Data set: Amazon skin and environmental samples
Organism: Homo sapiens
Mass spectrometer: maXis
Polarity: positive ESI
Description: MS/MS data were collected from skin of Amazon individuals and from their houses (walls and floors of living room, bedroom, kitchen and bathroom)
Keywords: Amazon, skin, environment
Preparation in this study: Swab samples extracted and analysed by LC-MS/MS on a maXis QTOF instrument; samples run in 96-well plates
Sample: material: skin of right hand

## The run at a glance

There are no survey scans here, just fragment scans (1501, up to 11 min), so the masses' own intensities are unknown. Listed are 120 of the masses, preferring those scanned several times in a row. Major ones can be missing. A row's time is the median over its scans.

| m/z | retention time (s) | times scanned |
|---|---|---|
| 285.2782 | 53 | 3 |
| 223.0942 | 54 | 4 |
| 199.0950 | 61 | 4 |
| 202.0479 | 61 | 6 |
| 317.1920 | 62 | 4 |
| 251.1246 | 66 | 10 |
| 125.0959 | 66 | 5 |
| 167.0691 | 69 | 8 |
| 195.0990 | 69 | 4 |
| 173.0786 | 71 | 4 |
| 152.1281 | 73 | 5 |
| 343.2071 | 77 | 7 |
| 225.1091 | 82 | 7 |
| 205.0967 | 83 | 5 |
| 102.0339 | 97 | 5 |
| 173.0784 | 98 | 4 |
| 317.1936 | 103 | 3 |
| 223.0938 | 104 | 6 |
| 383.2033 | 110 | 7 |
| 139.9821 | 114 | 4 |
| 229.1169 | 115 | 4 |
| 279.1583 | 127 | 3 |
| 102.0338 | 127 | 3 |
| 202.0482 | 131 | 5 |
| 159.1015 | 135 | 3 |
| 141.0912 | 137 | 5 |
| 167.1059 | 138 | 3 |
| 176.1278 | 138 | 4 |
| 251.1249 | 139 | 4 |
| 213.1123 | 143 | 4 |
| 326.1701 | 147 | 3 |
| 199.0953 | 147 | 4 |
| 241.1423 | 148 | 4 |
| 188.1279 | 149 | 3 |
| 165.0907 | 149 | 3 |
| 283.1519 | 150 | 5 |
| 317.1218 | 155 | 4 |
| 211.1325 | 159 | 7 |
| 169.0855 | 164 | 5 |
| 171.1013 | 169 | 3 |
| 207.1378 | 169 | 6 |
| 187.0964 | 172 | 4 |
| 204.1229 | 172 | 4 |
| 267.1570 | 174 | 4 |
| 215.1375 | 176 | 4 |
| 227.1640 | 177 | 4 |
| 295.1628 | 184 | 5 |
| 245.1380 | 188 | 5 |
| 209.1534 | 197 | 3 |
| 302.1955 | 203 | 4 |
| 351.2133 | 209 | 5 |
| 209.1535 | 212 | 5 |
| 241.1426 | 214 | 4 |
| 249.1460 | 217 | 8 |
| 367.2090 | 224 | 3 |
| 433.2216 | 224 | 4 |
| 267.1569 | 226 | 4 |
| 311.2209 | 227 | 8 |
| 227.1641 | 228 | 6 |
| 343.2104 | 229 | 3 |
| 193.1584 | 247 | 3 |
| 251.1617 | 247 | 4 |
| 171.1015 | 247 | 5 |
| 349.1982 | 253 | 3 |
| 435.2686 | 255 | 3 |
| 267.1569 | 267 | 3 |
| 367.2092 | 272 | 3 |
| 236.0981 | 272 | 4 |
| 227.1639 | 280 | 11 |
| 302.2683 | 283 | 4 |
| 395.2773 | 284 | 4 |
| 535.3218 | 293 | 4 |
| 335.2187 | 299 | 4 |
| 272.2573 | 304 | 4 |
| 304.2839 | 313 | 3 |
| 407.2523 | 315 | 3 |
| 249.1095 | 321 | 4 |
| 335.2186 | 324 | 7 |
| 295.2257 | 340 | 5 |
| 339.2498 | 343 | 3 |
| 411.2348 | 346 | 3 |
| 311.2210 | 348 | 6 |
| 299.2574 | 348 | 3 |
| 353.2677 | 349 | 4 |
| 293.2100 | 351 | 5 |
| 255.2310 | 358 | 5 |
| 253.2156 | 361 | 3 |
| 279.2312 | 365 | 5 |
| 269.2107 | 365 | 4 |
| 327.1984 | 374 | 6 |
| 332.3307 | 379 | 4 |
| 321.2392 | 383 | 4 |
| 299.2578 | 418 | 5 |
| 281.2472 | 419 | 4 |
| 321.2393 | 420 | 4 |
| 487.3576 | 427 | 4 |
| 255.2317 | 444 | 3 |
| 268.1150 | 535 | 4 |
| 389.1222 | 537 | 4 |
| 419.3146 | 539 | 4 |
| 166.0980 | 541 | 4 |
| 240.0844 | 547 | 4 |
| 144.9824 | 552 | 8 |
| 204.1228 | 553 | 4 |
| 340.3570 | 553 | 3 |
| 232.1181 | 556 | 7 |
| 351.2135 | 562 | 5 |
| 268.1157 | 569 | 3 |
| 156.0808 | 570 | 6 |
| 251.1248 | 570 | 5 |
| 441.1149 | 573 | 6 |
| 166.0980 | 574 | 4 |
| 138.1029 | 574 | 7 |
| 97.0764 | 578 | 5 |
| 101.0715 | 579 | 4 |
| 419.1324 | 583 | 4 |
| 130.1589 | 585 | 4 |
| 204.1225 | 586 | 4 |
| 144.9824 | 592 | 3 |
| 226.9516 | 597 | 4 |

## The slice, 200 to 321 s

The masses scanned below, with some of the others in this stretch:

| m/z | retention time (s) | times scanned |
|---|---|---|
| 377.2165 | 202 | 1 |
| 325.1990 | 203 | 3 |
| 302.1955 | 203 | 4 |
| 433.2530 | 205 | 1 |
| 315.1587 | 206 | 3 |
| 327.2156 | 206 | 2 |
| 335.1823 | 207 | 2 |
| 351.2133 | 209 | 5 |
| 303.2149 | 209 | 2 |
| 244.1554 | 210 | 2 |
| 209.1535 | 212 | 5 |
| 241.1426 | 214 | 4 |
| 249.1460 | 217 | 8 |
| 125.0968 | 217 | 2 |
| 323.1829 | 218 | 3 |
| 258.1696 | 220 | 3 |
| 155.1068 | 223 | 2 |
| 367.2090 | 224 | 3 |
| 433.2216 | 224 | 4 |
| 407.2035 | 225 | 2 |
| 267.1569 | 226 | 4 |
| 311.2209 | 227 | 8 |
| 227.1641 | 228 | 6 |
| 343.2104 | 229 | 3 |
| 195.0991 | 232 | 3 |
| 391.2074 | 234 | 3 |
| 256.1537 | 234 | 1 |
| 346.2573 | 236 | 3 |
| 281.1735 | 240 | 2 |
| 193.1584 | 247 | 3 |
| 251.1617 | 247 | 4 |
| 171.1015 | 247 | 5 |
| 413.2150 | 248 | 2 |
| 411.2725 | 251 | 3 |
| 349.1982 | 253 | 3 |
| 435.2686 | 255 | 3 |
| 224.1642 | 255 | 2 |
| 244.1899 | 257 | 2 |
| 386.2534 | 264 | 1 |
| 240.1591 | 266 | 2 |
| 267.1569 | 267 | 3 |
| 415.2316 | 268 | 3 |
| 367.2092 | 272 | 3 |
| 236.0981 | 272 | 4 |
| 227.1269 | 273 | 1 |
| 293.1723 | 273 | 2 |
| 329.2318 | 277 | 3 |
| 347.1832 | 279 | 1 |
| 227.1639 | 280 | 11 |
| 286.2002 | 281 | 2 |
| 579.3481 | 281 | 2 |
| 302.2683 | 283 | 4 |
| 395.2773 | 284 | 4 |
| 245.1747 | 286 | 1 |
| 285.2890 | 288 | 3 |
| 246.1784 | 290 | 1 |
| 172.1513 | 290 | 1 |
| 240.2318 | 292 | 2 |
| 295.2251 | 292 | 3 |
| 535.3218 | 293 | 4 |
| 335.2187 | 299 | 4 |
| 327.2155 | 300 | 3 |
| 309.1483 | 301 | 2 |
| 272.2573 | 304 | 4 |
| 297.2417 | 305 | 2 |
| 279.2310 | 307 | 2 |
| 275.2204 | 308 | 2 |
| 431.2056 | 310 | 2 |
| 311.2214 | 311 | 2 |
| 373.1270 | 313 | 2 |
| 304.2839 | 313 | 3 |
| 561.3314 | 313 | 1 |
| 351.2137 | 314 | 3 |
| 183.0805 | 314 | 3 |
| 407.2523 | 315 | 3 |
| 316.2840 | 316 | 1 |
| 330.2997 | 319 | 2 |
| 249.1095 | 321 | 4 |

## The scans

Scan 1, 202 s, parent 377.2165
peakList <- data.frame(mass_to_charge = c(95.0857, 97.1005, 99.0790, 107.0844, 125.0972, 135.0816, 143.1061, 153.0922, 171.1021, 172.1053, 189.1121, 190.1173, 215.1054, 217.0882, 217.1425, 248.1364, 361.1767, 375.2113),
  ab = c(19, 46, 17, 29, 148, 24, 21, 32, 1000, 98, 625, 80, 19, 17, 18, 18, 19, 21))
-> The ion is C18H33O8+. Estimated probability 1.00.
Peak formulas, by exact mass:
97.1005: C7H13+
125.0972: C8H13O+
171.1021: C9H15O3+
189.1121: C9H17O4+

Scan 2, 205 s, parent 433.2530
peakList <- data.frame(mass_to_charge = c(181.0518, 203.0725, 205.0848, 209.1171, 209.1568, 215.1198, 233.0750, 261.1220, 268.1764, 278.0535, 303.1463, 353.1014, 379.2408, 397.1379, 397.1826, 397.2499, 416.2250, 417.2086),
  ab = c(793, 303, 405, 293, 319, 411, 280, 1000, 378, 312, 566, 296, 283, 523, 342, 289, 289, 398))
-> Mass differences fit NH3 to 416.2250. No confident formula. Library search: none.

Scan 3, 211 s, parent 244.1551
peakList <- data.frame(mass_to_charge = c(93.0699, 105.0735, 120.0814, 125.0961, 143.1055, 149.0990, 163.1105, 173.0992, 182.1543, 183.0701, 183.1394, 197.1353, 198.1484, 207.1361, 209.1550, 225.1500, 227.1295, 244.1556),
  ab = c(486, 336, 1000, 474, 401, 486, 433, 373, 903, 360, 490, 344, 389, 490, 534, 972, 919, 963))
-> The ion is C12H22NO4+.

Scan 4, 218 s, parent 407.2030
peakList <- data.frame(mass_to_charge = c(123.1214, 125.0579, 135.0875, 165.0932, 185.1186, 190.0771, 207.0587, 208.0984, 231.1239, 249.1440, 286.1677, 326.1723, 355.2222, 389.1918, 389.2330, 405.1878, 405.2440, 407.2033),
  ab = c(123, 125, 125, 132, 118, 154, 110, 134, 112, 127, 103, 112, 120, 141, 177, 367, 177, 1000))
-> Mass differences fit H2O to 389.1918. No confident formula. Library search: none.

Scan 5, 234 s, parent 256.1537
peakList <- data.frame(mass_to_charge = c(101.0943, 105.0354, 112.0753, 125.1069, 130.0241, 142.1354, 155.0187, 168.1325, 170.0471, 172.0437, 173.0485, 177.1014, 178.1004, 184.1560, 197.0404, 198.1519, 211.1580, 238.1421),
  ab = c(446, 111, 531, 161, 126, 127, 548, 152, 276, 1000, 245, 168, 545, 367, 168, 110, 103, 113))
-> Mass differences fit H2O to 238.1421. Small ions: 125.1069 C7H13N2+. No confident formula. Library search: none.

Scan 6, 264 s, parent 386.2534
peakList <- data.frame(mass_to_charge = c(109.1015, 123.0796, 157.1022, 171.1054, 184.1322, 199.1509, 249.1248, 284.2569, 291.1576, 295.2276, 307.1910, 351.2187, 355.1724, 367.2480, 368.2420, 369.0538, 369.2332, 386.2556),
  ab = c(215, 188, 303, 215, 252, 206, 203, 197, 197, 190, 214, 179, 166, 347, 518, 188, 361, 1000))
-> Best ion formula, uncertain: C20H36NO6+.

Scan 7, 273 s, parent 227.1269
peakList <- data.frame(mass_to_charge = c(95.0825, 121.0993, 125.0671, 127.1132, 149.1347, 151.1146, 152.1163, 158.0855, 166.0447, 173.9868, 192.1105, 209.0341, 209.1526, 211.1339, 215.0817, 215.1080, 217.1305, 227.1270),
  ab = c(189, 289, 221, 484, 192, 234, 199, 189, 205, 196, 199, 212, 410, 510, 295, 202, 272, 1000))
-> Best ion formula, uncertain: C12H19O4+. This scan alone may not settle the call. Some main peaks are unassigned, so the spectrum may be mixed.

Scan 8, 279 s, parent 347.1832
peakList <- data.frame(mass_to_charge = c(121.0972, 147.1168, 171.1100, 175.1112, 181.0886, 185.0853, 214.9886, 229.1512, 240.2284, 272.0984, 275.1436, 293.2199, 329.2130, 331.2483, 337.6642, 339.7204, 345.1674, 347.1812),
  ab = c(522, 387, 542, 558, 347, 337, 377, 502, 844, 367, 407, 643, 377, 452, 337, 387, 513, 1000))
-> Best ion formula, uncertain: C18H28NaO5+. Another ion of the same compound would help confirm this. Some main peaks are unassigned, so the spectrum may be mixed.

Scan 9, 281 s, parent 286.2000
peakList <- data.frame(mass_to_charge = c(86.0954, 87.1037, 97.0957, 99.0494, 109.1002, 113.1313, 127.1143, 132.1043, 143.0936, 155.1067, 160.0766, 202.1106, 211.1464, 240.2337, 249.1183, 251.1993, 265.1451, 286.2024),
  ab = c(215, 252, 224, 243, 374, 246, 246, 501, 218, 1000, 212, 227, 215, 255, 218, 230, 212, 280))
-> Best ion formula, uncertain: C15H28NO4+. This scan alone may not settle the call. Some main peaks are unassigned, so the spectrum may be mixed.

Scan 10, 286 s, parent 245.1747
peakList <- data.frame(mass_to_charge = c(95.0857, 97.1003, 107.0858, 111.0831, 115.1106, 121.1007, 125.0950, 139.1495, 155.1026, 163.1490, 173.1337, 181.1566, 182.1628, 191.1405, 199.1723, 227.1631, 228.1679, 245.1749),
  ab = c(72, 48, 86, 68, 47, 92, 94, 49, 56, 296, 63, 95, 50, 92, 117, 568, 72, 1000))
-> The ion is C13H25O4+. Estimated probability 1.00.
Peak formulas, by exact mass:
95.0857: C7H11+
97.1003: C7H13+
107.0858: C8H11+
121.1007: C9H13+
163.1490: C12H19+
173.1337: C13H17+
227.1631: C13H23O3+ loss of H2O
245.1749: C13H25O4+ precursor
Chance of each structure for C13H24O4 [M+H]+:
Brassylic acid, O=C(O)CCCCCCCCCCCC(=O)O, p=0.19
other, p=0.81

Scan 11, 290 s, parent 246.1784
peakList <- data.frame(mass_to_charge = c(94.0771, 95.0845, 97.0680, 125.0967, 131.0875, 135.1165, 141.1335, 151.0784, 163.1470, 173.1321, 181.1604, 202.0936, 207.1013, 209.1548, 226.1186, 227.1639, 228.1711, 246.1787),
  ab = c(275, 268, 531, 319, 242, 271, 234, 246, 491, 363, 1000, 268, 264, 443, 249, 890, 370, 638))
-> Best ion formula, uncertain: C13H25O4+. The selected precursor is its M+1 isotope peak.

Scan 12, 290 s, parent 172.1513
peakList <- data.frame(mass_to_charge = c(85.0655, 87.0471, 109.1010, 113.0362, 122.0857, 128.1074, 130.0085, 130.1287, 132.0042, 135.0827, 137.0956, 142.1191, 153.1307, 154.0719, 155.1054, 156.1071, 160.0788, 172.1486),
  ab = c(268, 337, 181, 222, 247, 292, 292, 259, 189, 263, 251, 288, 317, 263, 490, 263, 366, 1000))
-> No confident formula. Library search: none.

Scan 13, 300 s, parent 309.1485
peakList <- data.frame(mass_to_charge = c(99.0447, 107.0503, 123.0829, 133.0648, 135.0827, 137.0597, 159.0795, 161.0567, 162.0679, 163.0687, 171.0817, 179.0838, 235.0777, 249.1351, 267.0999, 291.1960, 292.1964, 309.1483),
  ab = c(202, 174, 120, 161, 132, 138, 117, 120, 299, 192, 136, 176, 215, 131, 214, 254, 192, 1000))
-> Best ion formula, uncertain: C20H21O3+.

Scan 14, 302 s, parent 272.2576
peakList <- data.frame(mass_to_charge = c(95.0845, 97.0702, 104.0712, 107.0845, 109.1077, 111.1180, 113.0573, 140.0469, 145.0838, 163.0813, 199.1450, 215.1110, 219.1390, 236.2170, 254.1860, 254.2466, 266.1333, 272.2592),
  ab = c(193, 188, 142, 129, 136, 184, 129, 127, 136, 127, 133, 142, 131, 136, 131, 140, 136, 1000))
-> Best ion formula, uncertain: C16H34NO2+. Some main peaks are unassigned, so the spectrum may be mixed.

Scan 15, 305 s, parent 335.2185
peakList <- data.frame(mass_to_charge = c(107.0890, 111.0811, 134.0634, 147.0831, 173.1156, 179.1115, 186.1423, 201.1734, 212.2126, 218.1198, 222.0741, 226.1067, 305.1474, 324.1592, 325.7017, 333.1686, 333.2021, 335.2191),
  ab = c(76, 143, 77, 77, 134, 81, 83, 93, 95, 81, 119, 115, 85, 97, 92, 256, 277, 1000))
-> Best ion formula, uncertain: C18H32NaO4+. This scan alone may not settle the call.

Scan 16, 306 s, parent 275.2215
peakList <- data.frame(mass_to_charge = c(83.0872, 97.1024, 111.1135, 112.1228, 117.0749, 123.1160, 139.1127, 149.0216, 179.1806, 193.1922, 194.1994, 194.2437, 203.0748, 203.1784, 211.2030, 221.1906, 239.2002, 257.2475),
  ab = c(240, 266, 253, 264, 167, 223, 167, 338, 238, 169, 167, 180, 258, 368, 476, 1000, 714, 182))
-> The ion is C15H31O4+. Some main peaks are unassigned, so the spectrum may be mixed.

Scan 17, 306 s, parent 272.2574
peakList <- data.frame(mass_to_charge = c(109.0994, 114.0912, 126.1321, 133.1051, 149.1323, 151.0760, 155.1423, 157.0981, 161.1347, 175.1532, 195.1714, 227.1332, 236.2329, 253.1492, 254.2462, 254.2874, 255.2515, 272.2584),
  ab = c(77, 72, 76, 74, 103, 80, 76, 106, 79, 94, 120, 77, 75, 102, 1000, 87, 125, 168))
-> Best ion formula, uncertain: C16H34NO2+. Estimated probability 0.54.
Peak formulas, by exact mass:
114.0912: C6H12NO+
149.1323: C11H17+
155.1423: C10H19O+
254.2462: C16H32NO+ loss of H2O
272.2584: C16H34NO2+ precursor

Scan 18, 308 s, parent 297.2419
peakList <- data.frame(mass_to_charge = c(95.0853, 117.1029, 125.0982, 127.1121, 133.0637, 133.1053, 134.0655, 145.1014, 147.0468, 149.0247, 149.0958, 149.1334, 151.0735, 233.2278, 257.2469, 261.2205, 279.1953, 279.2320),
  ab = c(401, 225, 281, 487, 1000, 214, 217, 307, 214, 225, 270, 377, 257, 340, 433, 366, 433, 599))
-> Best ion formula, uncertain: C18H33O3+.

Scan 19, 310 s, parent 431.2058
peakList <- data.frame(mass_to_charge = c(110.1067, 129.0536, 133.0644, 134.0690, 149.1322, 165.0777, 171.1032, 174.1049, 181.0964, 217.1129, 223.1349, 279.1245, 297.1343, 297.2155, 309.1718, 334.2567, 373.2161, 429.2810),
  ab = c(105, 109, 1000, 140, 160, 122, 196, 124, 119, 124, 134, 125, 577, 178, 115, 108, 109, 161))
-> Best ion formula, uncertain: C24H31O7+. This scan alone may not settle the call. Estimated probability 0.73.
Peak formulas, by exact mass:
129.0536: C6H9O3+
133.0644: C9H9O+
149.1322: C11H17+
174.1049: C12H14O+•
279.1245: C15H19O5+
297.1343: C15H21O6+
309.1718: C17H25O5+

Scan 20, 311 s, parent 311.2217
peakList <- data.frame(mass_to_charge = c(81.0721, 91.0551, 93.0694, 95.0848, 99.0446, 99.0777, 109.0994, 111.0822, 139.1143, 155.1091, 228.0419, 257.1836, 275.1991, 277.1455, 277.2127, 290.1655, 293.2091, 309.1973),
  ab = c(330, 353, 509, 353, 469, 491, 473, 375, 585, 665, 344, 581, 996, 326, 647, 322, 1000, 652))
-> The ion is C18H31O4+. Some main peaks are unassigned, so the spectrum may be mixed.

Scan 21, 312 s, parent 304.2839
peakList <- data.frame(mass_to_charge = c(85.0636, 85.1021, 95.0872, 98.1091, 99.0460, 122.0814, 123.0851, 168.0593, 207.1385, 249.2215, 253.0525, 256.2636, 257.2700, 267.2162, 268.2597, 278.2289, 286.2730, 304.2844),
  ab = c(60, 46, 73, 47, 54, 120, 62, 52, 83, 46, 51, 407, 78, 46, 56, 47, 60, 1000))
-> Best ion formula, uncertain: C17H38NO3+. This scan alone may not settle the call.

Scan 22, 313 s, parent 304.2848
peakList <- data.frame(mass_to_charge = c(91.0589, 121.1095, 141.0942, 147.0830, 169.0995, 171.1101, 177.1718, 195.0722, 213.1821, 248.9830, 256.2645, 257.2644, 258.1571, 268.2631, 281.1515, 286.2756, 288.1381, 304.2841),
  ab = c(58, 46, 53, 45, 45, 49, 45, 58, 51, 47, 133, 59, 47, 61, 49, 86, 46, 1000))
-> Best ion formula, uncertain: C17H38NO3+.

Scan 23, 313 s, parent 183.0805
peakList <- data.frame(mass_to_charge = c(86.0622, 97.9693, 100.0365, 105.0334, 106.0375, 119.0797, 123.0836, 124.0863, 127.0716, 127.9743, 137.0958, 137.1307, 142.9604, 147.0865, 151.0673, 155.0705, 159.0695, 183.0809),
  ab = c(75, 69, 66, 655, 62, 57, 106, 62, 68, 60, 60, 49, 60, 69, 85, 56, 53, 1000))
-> [M+H]+ of C13H10O; best candidate, uncertain: Benzophenone, O=C(c1ccccc1)c1ccccc1. Estimated probability 0.56. Class: Benzene and substituted derivatives.
Peak formulas, by exact mass:
105.0334: C7H5O+ loss of C6H6
183.0809: C13H11O+ precursor
Chance of each structure for C13H10O [M+H]+:
Benzophenone, O=C(c1ccccc1)c1ccccc1, p=0.56
other, p=0.44

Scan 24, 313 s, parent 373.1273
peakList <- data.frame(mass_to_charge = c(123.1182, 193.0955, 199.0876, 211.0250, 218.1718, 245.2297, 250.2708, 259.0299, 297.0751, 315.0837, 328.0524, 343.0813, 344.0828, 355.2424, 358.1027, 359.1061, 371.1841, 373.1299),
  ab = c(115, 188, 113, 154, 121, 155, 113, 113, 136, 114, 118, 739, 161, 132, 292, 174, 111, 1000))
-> C20H21O7+; most likely C20H20O7 as [M+H]+. No structure assigned.

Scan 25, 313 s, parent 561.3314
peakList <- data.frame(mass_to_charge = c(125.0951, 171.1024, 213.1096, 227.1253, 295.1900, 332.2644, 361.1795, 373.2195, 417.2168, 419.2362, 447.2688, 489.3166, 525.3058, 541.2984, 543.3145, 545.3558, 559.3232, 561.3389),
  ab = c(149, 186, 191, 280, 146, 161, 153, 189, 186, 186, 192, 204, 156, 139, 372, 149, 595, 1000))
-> Small ions: 171.1024 C9H15O3+. No confident formula. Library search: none.

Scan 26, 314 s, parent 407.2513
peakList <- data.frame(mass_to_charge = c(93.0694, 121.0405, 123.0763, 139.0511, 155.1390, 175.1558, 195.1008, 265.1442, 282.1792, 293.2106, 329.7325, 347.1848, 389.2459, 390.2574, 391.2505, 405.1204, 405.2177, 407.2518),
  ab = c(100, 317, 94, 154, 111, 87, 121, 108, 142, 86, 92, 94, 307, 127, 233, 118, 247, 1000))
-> Small ions: 93.0694 C7H9+. No confident formula. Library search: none.

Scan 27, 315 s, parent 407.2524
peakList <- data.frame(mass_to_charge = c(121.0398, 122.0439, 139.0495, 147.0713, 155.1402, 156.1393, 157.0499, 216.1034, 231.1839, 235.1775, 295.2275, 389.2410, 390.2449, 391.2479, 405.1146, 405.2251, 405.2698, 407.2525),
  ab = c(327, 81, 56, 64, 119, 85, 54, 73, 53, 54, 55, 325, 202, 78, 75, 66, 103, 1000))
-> Mass differences fit H2O to 389.2410. Small ions: 156.1393 C9H18NO+, 139.0495 C6H7N2O2+. No confident formula. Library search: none.

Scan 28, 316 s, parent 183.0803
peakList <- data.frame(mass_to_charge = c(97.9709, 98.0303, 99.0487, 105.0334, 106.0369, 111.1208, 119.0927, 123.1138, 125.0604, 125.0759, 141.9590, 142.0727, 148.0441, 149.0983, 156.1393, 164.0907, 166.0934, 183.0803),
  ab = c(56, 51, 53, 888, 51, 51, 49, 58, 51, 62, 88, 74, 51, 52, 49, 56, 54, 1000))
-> [M+H]+ of C13H10O; best candidate, uncertain: Benzophenone, O=C(c1ccccc1)c1ccccc1. Estimated probability 0.56. Class: Benzene and substituted derivatives.
Peak formulas, by exact mass:
105.0334: C7H5O+ loss of C6H6
183.0803: C13H11O+ precursor
Chance of each structure for C13H10O [M+H]+:
Benzophenone, O=C(c1ccccc1)c1ccccc1, p=0.56
other, p=0.44

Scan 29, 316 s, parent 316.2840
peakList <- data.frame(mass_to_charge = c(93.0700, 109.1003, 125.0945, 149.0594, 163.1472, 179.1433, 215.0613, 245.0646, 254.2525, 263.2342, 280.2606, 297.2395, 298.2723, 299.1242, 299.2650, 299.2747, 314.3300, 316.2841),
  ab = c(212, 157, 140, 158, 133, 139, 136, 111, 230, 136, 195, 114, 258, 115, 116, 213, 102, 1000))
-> Best ion formula, uncertain: C18H38NO3+.

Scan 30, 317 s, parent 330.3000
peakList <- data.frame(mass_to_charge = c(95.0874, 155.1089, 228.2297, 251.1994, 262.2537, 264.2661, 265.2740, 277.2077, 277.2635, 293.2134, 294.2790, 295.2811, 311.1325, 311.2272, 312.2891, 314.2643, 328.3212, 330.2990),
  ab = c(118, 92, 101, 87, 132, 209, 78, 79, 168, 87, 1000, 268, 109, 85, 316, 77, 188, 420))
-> The ion is C19H40NO3+. Estimated probability 0.94.
Peak formulas, by exact mass:
262.2537: C18H32N+
294.2790: C19H36NO+ loss of 2 H2O
312.2891: C19H38NO2+ loss of H2O
330.2990: C19H40NO3+ precursor

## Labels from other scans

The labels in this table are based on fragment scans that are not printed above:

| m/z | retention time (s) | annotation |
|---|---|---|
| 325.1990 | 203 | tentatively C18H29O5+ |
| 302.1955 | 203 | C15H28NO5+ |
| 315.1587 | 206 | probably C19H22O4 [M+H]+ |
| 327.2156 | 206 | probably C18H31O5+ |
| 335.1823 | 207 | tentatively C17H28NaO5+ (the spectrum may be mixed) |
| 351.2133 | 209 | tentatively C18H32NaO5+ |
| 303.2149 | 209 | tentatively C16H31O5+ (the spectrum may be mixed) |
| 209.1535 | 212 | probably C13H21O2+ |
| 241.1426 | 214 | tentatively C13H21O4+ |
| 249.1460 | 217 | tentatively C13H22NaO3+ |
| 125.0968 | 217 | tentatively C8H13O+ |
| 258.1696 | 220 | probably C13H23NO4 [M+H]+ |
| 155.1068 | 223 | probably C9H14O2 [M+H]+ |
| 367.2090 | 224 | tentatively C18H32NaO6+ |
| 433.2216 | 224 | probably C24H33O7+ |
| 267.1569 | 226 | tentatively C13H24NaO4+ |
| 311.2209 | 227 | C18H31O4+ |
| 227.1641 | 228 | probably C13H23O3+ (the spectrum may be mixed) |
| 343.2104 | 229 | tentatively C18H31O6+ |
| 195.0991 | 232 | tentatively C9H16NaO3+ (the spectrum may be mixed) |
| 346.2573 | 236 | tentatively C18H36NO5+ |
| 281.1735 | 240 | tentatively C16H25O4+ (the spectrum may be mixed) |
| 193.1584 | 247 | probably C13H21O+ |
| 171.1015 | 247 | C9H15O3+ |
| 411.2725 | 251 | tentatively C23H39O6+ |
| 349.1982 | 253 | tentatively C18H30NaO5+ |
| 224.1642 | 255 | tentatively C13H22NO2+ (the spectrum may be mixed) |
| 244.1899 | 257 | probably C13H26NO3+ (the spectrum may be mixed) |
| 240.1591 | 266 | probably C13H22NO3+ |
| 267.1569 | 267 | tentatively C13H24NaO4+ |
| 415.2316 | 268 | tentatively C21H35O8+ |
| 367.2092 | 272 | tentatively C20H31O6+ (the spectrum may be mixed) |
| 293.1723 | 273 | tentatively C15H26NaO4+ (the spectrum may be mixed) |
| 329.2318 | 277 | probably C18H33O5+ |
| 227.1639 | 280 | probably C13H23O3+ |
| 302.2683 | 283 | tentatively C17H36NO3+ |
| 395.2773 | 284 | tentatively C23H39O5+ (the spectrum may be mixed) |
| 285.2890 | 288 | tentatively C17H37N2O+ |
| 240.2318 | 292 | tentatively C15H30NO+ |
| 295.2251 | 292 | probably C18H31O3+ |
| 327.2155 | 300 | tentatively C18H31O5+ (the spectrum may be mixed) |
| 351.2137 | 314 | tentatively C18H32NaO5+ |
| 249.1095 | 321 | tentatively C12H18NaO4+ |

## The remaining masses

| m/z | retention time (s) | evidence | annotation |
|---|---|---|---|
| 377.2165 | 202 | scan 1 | C18H33O8+ |
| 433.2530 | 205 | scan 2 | unassigned |
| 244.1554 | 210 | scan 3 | probably C12H22NO4+ |
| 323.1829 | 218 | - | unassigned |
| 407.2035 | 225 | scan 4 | unassigned |
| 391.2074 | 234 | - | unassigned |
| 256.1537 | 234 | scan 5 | unassigned |
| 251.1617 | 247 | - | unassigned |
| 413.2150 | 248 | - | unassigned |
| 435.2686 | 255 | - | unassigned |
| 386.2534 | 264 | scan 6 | tentatively C20H36NO6+ |
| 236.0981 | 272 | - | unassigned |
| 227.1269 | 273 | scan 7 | tentatively C12H19O4+ (the spectrum may be mixed) |
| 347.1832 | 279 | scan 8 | tentatively C18H28NaO5+ (the spectrum may be mixed) |
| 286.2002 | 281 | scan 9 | tentatively C15H28NO4+ (the spectrum may be mixed) |
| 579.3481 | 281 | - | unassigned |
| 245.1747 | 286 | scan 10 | C13H25O4+ |
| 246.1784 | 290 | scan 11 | perhaps an isotope peak of C13H25O4+ |
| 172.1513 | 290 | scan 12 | unassigned |
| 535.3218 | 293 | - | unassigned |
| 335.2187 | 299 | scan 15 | tentatively C18H32NaO4+ |
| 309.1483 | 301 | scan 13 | tentatively C20H21O3+ |
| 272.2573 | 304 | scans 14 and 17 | tentatively C16H34NO2+ (the spectrum may be mixed) |
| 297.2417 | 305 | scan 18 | tentatively C18H33O3+ |
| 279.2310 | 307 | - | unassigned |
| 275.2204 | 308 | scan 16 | probably C15H31O4+ (the spectrum may be mixed) |
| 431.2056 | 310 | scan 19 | tentatively C24H31O7+ |
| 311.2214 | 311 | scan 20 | probably C18H31O4+ (the spectrum may be mixed) |
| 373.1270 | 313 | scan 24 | probably C20H20O7 [M+H]+ |
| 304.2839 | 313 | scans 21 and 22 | tentatively C17H38NO3+ |
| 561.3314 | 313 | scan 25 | unassigned |
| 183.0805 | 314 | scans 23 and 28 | tentatively Benzophenone, C13H10O [M+H]+, usually a lab contaminant |
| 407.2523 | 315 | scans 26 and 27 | unassigned |
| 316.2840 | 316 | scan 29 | tentatively C18H38NO3+ |
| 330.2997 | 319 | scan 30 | C19H40NO3+ |